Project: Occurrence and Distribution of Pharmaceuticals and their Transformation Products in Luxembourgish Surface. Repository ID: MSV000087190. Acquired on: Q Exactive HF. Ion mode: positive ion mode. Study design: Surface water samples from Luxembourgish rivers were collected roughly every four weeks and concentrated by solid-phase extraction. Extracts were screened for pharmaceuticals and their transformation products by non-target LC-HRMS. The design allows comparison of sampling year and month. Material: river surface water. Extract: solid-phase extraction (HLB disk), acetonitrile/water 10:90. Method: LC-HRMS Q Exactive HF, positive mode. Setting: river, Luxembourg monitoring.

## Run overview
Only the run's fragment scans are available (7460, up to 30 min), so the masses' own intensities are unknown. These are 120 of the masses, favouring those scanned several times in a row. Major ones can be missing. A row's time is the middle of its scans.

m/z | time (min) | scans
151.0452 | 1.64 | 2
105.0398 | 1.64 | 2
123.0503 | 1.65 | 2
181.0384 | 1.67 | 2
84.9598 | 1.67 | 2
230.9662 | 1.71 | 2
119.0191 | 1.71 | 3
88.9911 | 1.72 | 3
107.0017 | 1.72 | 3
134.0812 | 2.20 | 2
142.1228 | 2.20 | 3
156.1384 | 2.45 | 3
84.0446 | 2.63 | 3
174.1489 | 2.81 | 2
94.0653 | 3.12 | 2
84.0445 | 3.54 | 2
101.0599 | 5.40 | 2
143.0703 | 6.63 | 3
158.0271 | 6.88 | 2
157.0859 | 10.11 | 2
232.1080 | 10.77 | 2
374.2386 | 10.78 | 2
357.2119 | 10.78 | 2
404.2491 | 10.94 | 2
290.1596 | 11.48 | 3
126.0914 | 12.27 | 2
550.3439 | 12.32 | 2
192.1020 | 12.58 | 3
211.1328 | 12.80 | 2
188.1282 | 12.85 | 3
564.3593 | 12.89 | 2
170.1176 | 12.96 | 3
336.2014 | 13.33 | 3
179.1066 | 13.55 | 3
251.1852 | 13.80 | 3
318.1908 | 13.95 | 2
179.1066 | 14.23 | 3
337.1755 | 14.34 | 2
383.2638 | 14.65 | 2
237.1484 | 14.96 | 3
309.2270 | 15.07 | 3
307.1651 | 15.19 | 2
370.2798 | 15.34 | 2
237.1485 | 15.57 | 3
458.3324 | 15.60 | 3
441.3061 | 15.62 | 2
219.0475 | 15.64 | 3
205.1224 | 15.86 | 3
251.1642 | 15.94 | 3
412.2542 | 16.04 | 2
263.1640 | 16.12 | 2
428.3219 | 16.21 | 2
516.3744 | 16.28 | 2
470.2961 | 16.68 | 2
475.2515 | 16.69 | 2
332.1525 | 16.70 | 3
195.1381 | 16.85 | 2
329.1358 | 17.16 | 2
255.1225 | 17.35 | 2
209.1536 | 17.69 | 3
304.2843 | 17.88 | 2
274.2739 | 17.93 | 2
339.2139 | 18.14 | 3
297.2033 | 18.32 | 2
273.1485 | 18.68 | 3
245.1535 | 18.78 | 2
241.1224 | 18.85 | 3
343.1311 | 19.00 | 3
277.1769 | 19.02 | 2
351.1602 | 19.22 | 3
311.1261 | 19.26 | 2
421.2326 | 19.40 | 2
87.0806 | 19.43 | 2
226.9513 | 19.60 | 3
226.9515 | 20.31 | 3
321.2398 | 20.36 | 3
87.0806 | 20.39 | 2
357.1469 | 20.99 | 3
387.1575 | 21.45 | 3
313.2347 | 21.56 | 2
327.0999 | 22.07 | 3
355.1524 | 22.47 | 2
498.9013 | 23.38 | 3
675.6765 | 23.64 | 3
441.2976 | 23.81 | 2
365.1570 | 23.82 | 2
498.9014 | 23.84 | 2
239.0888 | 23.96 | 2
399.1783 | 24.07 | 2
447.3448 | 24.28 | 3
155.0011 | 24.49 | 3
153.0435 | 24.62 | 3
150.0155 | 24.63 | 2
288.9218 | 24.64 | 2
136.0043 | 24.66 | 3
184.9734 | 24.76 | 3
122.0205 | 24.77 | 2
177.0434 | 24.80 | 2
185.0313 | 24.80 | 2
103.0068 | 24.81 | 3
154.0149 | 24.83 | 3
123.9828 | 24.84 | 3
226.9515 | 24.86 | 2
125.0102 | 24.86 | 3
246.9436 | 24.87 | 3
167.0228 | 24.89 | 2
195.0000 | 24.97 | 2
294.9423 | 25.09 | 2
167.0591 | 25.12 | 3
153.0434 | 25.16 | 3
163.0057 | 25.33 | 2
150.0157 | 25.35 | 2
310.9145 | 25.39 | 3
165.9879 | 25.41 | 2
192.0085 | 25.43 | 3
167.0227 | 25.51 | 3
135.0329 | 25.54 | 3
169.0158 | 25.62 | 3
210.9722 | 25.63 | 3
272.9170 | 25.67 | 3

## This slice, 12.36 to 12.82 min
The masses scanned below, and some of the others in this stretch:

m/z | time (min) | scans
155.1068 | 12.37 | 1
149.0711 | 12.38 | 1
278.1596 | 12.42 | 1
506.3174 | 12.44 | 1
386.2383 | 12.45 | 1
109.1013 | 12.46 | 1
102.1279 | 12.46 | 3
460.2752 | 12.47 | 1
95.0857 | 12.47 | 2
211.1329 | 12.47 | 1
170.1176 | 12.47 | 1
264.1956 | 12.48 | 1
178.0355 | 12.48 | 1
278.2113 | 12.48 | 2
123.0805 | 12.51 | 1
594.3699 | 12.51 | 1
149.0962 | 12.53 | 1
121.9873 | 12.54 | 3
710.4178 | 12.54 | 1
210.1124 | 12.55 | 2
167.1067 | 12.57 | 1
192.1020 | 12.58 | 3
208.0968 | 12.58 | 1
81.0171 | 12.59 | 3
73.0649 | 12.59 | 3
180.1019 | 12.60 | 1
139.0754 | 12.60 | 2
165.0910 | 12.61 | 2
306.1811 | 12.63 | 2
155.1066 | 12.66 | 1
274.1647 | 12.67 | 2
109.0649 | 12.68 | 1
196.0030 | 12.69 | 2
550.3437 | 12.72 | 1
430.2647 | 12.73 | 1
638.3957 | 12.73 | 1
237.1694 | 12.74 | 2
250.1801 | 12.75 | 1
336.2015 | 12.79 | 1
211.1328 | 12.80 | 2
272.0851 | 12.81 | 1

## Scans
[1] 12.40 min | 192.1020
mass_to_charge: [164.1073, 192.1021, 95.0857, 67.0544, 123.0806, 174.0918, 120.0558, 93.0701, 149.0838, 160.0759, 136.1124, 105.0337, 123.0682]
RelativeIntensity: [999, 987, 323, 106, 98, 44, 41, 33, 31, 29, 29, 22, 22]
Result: Ion formula C11H14NO2+; adduct and structure open. (p = 0.98).
Peak formulas, by exact mass:
67.0544 = C5H7+
95.0857 = C7H11+ loss of C4H3NO2
123.0806 = C8H11O+ loss of C3H3NO
164.1073 = C10H14NO+ loss of CO
174.0918 = C11H12NO+ loss of H2O
192.1021 = C11H14NO2+ (precursor)

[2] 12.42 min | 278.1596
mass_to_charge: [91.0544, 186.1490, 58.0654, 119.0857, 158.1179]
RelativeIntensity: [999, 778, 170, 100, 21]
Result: Best ion formula, uncertain: C12H24NO6+. Another ion of the same compound would help confirm this. (p = 0.61).
Peak formulas, by exact mass:
58.0654 = C3H8N+
91.0544 = C7H7+
119.0857 = C9H11+
186.1490 = C10H20NO2+ loss of C2H4O4

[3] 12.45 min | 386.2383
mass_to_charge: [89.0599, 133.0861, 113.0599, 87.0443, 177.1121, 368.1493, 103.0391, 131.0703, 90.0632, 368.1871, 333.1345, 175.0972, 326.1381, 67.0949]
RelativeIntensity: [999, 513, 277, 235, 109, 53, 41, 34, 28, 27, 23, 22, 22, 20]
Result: Likely formula C16H32O9 ([M+NH4]+, ion C16H36NO9+). (p = 0.97).
Peak formulas, by exact mass:
87.0443 = C4H7O2+
89.0599 = C4H9O2+
103.0391 = C4H7O3+
113.0599 = C6H9O2+
133.0861 = C6H13O3+
177.1121 = C8H17O4+

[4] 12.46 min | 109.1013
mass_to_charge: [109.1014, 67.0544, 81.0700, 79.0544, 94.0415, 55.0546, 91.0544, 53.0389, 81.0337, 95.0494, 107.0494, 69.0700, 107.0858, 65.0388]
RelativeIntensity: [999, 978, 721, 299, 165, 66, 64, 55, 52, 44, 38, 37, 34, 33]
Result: Ion formula C8H13+; adduct and structure open. (p = 1.00).
Peak formulas, by exact mass:
53.0389 = C4H5+ loss of C4H8
55.0546 = C4H7+ loss of C4H6
67.0544 = C5H7+ loss of C3H6
79.0544 = C6H7+ loss of C2H6
81.0700 = C6H9+ loss of C2H4
109.1014 = C8H13+ (precursor)

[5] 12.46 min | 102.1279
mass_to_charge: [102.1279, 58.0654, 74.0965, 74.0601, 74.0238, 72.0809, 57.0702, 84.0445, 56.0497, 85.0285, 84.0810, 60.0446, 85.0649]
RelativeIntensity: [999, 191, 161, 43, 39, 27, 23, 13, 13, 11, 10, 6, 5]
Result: Likely formula C6H15N ([M+H]+, ion C6H16N+). (p = 0.96). Likely class: Organonitrogen compounds.
Peak formulas, by exact mass:
57.0702 = C4H9+ loss of C2H7N
58.0654 = C3H8N+ loss of C3H8
72.0809 = C4H10N+ loss of C2H6
74.0965 = C4H12N+ loss of C2H4
102.1279 = C6H16N+ (precursor)
Ranked candidates for C6H15N [M+H]+:
Triethylamine, CCN(CC)CC, p=0.56
hexylamine, CCCCCCN, p=0.04
other, p=0.40

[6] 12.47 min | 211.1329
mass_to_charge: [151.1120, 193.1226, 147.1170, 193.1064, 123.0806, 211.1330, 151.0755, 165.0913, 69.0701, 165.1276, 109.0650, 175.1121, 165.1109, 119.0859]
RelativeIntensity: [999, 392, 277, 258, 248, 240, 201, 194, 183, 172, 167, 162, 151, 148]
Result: Formula only (level 4): ion C12H19O3+; adduct uncertain.
Peak formulas, by exact mass:
69.0701 = C5H9+
109.0650 = C7H9O+
119.0859 = C9H11+ loss of C3H8O3
123.0806 = C8H11O+ loss of C4H8O2
147.1170 = C11H15+ loss of CH2O2 + H2O
151.0755 = C9H11O2+ loss of C3H8O
151.1120 = C10H15O+ loss of C2H4O2
165.0913 = C10H13O2+ loss of C2H6O
165.1276 = C11H17O+ loss of CH2O2
175.1121 = C12H15O+ loss of 2 H2O
193.1226 = C12H17O2+ loss of H2O
211.1330 = C12H19O3+ (precursor)

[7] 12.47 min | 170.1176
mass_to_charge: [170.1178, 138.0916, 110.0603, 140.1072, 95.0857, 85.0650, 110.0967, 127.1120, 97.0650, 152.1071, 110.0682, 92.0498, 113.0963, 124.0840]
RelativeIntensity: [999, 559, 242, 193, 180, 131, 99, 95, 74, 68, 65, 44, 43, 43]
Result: Ion formula C9H16NO2+; adduct and structure open. (p = 1.00).
Peak formulas, by exact mass:
85.0650 = C5H9O+ loss of C4H7NO
92.0498 = C6H6N+
95.0857 = C7H11+ loss of C2H5NO2
97.0650 = C6H9O+ loss of C3H7NO
110.0603 = C6H8NO+ loss of C3H8O
110.0967 = C7H12N+ loss of C2H4O2
113.0963 = C7H13O+ loss of C2H3NO
127.1120 = C8H15O+ loss of HNCO
138.0916 = C8H12NO+ loss of CH4O
140.1072 = C8H14NO+ loss of CH2O
152.1071 = C9H14NO+ loss of H2O
170.1178 = C9H16NO2+ (precursor)

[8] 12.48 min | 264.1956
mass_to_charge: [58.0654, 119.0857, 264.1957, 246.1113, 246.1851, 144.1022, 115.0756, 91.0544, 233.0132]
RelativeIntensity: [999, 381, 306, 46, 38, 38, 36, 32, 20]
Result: Ion formula C16H26NO2+; adduct and structure open. (p = 1.00).
Peak formulas, by exact mass:
58.0654 = C3H8N+
119.0857 = C9H11+
264.1957 = C16H26NO2+ (precursor)

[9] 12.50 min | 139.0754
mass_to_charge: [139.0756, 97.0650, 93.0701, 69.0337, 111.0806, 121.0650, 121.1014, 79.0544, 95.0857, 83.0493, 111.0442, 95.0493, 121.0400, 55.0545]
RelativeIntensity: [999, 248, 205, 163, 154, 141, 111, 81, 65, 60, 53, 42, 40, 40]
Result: Likely formula C8H10O2 ([M+H]+, ion C8H11O2+). (p = 0.96).
Peak formulas, by exact mass:
55.0545 = C4H7+ loss of C4H4O2
69.0337 = C4H5O+ loss of C4H6O
79.0544 = C6H7+ loss of C2H4O2
83.0493 = C5H7O+ loss of C3H4O
93.0701 = C7H9+ loss of CH2O2
95.0493 = C6H7O+ loss of C2H4O
95.0857 = C7H11+ loss of CO2
97.0650 = C6H9O+ loss of C2H2O
111.0442 = C6H7O2+ loss of C2H4
111.0806 = C7H11O+ loss of CO
121.0650 = C8H9O+ loss of H2O
139.0756 = C8H11O2+ (precursor)

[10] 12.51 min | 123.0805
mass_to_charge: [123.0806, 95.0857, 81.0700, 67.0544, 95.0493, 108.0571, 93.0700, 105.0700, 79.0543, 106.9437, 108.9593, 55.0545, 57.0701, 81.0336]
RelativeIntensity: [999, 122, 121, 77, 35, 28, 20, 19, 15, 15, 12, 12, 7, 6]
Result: Ion formula C8H11O+; adduct and structure open. (p = 1.00). Likely class: Phenols.
Peak formulas, by exact mass:
55.0545 = C4H7+ loss of C4H4O
57.0701 = C4H9+ loss of C4H2O
67.0544 = C5H7+ loss of C3H4O
79.0543 = C6H7+ loss of C2H4O
81.0336 = C5H5O+ loss of C3H6
81.0700 = C6H9+ loss of C2H2O
93.0700 = C7H9+ loss of CH2O
95.0493 = C6H7O+ loss of C2H4
95.0857 = C7H11+ loss of CO
105.0700 = C8H9+ loss of H2O
108.0571 = C7H8O+•
123.0806 = C8H11O+ (precursor)

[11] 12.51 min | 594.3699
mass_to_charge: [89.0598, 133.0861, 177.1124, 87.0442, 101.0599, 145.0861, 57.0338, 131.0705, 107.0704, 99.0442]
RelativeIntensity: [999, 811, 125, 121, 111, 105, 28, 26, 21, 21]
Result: Likely formula C25H52O14 ([M+NH4]+, ion C25H56NO14+). (p = 0.97). Likely class: Glycerolipids.
Peak formulas, by exact mass:
87.0442 = C4H7O2+
89.0598 = C4H9O2+
101.0599 = C5H9O2+
133.0861 = C6H13O3+
145.0861 = C7H13O3+
177.1124 = C8H17O4+
Ranked candidates for C25H52O14 [M+NH4]+:
OCCOCCOCCOCCOCCOCCOCC(O)COCCOCCOCCOCCOCCO (in silico), p=0.07
OCCOCCOCCOCCOCCOCCOCCOCCOCCOCCOCCOCC(O)CO (in silico), p=0.05
COC(O)COCCOCCOCCOCCOCCOCCOCCOCCOCCOCCOCCO, p=0.04
OCCOCCOCCOCCOCCOCCOCCOCC(O)COCCOCCOCCOCCO (in silico), p=0.03
other, p=0.81

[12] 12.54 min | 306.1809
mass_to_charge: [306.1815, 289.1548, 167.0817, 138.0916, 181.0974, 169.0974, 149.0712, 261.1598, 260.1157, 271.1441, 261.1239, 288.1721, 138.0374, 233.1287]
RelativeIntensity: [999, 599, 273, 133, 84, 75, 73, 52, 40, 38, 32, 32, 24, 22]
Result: Best ion formula, uncertain: C16H24N3O3+. (p = 0.86).
Peak formulas, by exact mass:
138.0916 = C8H12NO+
149.0712 = C8H9N2O+
167.0817 = C8H11N2O2+
169.0974 = C8H13N2O2+
181.0974 = C9H13N2O2+
261.1239 = C14H17N2O3+ loss of C2H7N
261.1598 = C15H21N2O2+ loss of CH3NO
271.1441 = C16H19N2O2+ loss of H2O + NH3
288.1721 = C16H22N3O2+ loss of H2O
289.1548 = C16H21N2O3+ loss of NH3
306.1815 = C16H24N3O3+ (precursor)

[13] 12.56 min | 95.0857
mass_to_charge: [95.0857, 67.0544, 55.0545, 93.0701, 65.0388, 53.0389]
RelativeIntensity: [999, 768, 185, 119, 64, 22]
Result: Ion formula C7H11+; adduct and structure open. (p = 1.00).
Peak formulas, by exact mass:
55.0545 = C4H7+ loss of C3H4
65.0388 = C5H5+ loss of C2H6
67.0544 = C5H7+ loss of C2H4
95.0857 = C7H11+ (precursor)

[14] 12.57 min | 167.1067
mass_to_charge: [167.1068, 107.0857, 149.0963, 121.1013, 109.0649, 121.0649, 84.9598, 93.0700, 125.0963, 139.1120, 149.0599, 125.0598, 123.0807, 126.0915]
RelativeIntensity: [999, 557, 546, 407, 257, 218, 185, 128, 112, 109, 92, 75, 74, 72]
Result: Ion formula C10H15O2+; adduct and structure open. (p = 1.00).
Peak formulas, by exact mass:
93.0700 = C7H9+ loss of C3H6O2
107.0857 = C8H11+ loss of C2H4O2
109.0649 = C7H9O+ loss of C3H6O
121.0649 = C8H9O+ loss of C2H6O
121.1013 = C9H13+ loss of CH2O2
123.0807 = C8H11O+ loss of C2H4O
125.0598 = C7H9O2+ loss of C3H6
125.0963 = C8H13O+ loss of C2H2O
139.1120 = C9H15O+ loss of CO
149.0963 = C10H13O+ loss of H2O
167.1068 = C10H15O2+ (precursor)

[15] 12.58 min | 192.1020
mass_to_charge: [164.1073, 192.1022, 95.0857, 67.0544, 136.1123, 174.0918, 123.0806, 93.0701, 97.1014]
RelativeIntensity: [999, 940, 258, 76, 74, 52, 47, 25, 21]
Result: Ion formula C11H14NO2+; adduct and structure open. (p = 0.98).
Peak formulas, by exact mass:
67.0544 = C5H7+
95.0857 = C7H11+ loss of C4H3NO2
123.0806 = C8H11O+ loss of C3H3NO
136.1123 = C9H14N+ loss of C2O2
164.1073 = C10H14NO+ loss of CO
174.0918 = C11H12NO+ loss of H2O
192.1022 = C11H14NO2+ (precursor)

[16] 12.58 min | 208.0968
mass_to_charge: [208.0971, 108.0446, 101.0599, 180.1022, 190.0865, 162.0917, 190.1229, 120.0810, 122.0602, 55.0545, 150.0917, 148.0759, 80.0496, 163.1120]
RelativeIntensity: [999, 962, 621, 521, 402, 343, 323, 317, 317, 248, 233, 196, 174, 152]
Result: Ion formula C11H14NO3+; adduct and structure open. (p = 0.98).
Peak formulas, by exact mass:
55.0545 = C4H7+
80.0496 = C5H6N+
101.0599 = C5H9O2+
108.0446 = C6H6NO+
120.0810 = C8H10N+ loss of C3H4O3
122.0602 = C7H8NO+ loss of C4H6O2
148.0759 = C9H10NO+ loss of C2H4O2
150.0917 = C9H12NO+ loss of C2H2O2
162.0917 = C10H12NO+ loss of CH2O2
180.1022 = C10H14NO2+ loss of CO
190.0865 = C11H12NO2+ loss of H2O
208.0971 = C11H14NO3+ (precursor)
Ranked candidates:
5-[2-formyl-5-(hydroxymethyl)pyrrol-1-yl]pentanoic acid, O=Cc1ccc(CO)n1CCCCC(=O)O as [M+H-H2O]+ (in silico), p=0.13
CC(C)C1C(=O)OCc2ccc(C=O)n21 as [M+H]+, p=0.07
other, p=0.80

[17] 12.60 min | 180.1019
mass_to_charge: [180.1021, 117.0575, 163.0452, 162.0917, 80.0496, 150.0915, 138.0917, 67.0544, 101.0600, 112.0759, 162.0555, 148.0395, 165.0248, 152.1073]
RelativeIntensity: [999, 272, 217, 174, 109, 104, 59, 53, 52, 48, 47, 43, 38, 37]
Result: Ion formula C10H14NO2+; adduct and structure open. May be an in-source fragment. (p = 0.99).
Peak formulas, by exact mass:
67.0544 = C5H7+
80.0496 = C5H6N+
101.0600 = C5H9O2+ loss of C5H5N
112.0759 = C6H10NO+ loss of C4H4O
117.0575 = C8H7N+•
138.0917 = C8H12NO+ loss of C2H2O
150.0915 = C9H12NO+ loss of CH2O
152.1073 = C9H14NO+ loss of CO
162.0917 = C10H12NO+ loss of H2O
180.1021 = C10H14NO2+ (precursor)

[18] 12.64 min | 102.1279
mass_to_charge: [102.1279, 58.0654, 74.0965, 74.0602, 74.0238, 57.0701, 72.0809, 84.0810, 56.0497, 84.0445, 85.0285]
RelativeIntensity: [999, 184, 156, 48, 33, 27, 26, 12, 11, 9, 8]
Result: Likely formula C6H15N ([M+H]+, ion C6H16N+). (p = 0.96). Likely class: Organonitrogen compounds.
Peak formulas, by exact mass:
57.0701 = C4H9+ loss of C2H7N
58.0654 = C3H8N+ loss of C3H8
72.0809 = C4H10N+ loss of C2H6
74.0965 = C4H12N+ loss of C2H4
102.1279 = C6H16N+ (precursor)
Ranked candidates for C6H15N [M+H]+:
Triethylamine, CCN(CC)CC, p=0.56
hexylamine, CCCCCCN, p=0.04
other, p=0.40

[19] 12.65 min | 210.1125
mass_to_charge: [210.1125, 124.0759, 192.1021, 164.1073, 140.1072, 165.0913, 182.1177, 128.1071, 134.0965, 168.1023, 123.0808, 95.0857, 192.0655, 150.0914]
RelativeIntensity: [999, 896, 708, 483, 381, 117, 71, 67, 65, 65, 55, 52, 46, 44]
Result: Likely formula C11H15NO3 ([M+H]+, ion C11H16NO3+). (p = 0.84).
Peak formulas, by exact mass:
95.0857 = C7H11+
123.0808 = C8H11O+ loss of C3H5NO2
124.0759 = C7H10NO+ loss of C4H6O2
128.1071 = C7H14NO+ loss of C4H2O2
134.0965 = C9H12N+ loss of C2H4O3
140.1072 = C8H14NO+ loss of C3H2O2
150.0914 = C9H12NO+ loss of C2H4O2
164.1073 = C10H14NO+ loss of CH2O2
165.0913 = C10H13O2+ loss of CH3NO
168.1023 = C9H14NO2+ loss of C2H2O
182.1177 = C10H16NO2+ loss of CO
192.1021 = C11H14NO2+ loss of H2O
210.1125 = C11H16NO3+ (precursor)

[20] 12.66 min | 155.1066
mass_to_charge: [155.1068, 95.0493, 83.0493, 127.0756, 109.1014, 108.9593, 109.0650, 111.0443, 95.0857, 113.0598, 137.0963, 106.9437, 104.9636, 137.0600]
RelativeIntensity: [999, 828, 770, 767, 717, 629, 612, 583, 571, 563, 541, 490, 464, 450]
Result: Ion formula C9H15O2+; adduct and structure open. (p = 1.00).
Peak formulas, by exact mass:
83.0493 = C5H7O+ loss of C4H8O
95.0493 = C6H7O+ loss of C3H8O
95.0857 = C7H11+ loss of C2H4O2
109.0650 = C7H9O+ loss of C2H6O
109.1014 = C8H13+ loss of CH2O2
111.0443 = C6H7O2+ loss of C3H8
113.0598 = C6H9O2+ loss of C3H6
127.0756 = C7H11O2+ loss of C2H4
137.0963 = C9H13O+ loss of H2O
155.1068 = C9H15O2+ (precursor)

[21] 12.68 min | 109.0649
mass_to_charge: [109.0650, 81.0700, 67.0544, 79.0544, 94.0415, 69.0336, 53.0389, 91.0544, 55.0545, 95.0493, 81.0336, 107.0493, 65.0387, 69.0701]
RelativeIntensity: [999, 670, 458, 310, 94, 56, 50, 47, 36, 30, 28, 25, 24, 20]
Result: Ion formula C7H9O+; adduct and structure open. (p = 1.00).
Peak formulas, by exact mass:
53.0389 = C4H5+ loss of C3H4O
55.0545 = C4H7+ loss of C3H2O
67.0544 = C5H7+ loss of C2H2O
69.0336 = C4H5O+ loss of C3H4
79.0544 = C6H7+ loss of CH2O
81.0336 = C5H5O+ loss of C2H4
81.0700 = C6H9+ loss of CO
91.0544 = C7H7+ loss of H2O
94.0415 = C6H6O+•
95.0493 = C6H7O+ loss of CH2
109.0650 = C7H9O+ (precursor)

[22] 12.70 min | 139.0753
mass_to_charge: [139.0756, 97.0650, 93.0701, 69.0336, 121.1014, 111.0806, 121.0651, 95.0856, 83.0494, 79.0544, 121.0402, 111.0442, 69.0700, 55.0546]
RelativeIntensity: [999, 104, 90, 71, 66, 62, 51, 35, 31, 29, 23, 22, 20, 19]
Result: Likely formula C8H10O2 ([M+H]+, ion C8H11O2+). (p = 0.96).
Peak formulas, by exact mass:
55.0546 = C4H7+ loss of C4H4O2
69.0336 = C4H5O+ loss of C4H6O
69.0700 = C5H9+ loss of C3H2O2
79.0544 = C6H7+ loss of C2H4O2
83.0494 = C5H7O+ loss of C3H4O
93.0701 = C7H9+ loss of CH2O2
95.0856 = C7H11+ loss of CO2
97.0650 = C6H9O+ loss of C2H2O
111.0442 = C6H7O2+ loss of C2H4
111.0806 = C7H11O+ loss of CO
121.0651 = C8H9O+ loss of H2O
139.0756 = C8H11O2+ (precursor)

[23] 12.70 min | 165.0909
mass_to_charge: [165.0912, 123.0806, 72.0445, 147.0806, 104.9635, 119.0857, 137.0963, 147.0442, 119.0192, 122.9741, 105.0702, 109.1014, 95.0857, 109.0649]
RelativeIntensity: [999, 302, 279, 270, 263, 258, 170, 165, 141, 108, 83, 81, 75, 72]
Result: Ion formula C10H13O2+; adduct and structure open. (p = 1.00).
Peak formulas, by exact mass:
95.0857 = C7H11+ loss of C3H2O2
105.0702 = C8H9+ loss of C2H4O2
109.0649 = C7H9O+ loss of C3H4O
109.1014 = C8H13+ loss of C2O2
119.0857 = C9H11+ loss of CH2O2
123.0806 = C8H11O+ loss of C2H2O
137.0963 = C9H13O+ loss of CO
147.0806 = C10H11O+ loss of H2O
165.0912 = C10H13O2+ (precursor)

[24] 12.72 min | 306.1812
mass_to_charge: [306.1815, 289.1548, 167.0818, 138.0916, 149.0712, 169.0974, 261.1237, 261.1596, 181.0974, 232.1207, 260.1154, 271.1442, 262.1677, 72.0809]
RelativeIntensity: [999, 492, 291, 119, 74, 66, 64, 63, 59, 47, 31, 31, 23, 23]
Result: Best ion formula, uncertain: C16H24N3O3+. (p = 0.86).
Peak formulas, by exact mass:
72.0809 = C4H10N+
138.0916 = C8H12NO+
149.0712 = C8H9N2O+
167.0818 = C8H11N2O2+
169.0974 = C8H13N2O2+
181.0974 = C9H13N2O2+
261.1237 = C14H17N2O3+ loss of C2H7N
261.1596 = C15H21N2O2+ loss of CH3NO
271.1442 = C16H19N2O2+ loss of H2O + NH3
289.1548 = C16H21N2O3+ loss of NH3
306.1815 = C16H24N3O3+ (precursor)

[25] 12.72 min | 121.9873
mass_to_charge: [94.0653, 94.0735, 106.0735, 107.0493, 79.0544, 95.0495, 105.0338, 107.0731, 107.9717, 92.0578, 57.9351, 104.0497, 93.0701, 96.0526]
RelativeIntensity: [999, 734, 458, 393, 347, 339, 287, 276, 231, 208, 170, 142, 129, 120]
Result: Not annotated.

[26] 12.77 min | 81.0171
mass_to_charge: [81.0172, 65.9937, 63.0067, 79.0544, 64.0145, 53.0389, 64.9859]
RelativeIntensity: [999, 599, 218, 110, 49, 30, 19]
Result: Mass differences fit H2O to 63.0067.

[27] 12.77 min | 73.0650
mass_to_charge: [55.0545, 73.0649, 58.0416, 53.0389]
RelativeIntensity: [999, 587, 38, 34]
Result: Likely formula C4H8O ([M+H]+, ion C4H9O+). (p = 0.95). Likely class: Organooxygen compounds.
Peak formulas, by exact mass:
55.0545 = C4H7+ loss of H2O
73.0649 = C4H9O+ (precursor)
Ranked candidates for C4H8O [M+H]+:
Butanone, CCC(C)=O, p=0.47
2-methylpropanal, CC(C)C=O, p=0.11
other, p=0.42

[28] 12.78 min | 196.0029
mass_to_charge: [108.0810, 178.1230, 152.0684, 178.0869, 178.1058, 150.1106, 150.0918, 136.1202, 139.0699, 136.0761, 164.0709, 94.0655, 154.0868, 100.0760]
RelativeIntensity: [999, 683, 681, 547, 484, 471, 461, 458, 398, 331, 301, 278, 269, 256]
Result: Likely iron adduct ion: FeC4H12O5+. A better scan would help confirm this. (p = 0.95)

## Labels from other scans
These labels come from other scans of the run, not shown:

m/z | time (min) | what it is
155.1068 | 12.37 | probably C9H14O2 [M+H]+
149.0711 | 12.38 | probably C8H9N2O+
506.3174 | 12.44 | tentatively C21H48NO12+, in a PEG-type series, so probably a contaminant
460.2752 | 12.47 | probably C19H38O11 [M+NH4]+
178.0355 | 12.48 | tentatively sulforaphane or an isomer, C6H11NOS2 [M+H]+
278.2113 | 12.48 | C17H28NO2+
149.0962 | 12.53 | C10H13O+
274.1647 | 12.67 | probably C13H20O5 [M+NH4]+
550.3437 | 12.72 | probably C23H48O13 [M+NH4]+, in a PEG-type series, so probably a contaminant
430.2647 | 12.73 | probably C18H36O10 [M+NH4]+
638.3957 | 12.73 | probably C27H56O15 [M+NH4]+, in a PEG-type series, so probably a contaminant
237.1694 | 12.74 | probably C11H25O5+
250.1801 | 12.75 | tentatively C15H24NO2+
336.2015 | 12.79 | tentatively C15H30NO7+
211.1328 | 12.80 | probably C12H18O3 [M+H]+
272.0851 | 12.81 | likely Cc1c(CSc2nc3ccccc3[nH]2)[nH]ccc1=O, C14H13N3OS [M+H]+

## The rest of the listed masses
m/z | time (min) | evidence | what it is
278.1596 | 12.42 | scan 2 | tentatively C12H24NO6+
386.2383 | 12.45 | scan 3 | probably C16H32O9 [M+NH4]+
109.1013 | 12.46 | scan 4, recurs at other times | C8H13+ (perhaps background, or a peak's tail)
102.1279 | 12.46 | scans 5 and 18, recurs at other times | probably C6H15N [M+H]+ (perhaps background, or a peak's tail)
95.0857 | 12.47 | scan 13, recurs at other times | C7H11+ (perhaps background, or a peak's tail)
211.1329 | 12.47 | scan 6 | C12H19O3+
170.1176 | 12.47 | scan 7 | C9H16NO2+
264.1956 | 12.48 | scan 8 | C16H26NO2+
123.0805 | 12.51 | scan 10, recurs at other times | C8H11O+ (perhaps background, or a peak's tail)
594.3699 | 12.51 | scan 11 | probably C25H52O14 [M+NH4]+, in a PEG-type series, so probably a contaminant
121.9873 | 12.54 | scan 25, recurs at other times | unlabelled (perhaps background, or a peak's tail)
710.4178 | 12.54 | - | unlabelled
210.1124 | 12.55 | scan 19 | probably C11H15NO3 [M+H]+
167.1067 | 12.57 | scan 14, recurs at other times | C10H15O2+ (perhaps background, or a peak's tail)
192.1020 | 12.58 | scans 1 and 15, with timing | probably [M+H-H2O]+ of the molecule that gives 210.1124 (C11H15NO3)
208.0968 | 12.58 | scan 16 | C11H14NO3+
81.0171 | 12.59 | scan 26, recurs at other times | unlabelled (perhaps background, or a peak's tail)
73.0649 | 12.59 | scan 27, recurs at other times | probably C4H8O [M+H]+ (perhaps background, or a peak's tail)
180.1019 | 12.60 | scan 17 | C10H14NO2+
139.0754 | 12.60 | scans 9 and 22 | probably C8H10O2 [M+H]+
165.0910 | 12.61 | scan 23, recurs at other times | C10H13O2+ (perhaps background, or a peak's tail)
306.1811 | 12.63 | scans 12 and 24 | tentatively C16H24N3O3+
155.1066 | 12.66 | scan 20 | C9H15O2+
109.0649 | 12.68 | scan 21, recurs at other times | C7H9O+ (perhaps background, or a peak's tail)
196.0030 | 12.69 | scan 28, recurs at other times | probably an iron adduct ion (perhaps background, or a peak's tail)

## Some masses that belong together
- At 12.55 min, 2 masses probably come from one molecule, C11H15NO3: 210.1124 [M+H]+ and 192.1020 [M+H-H2O]+.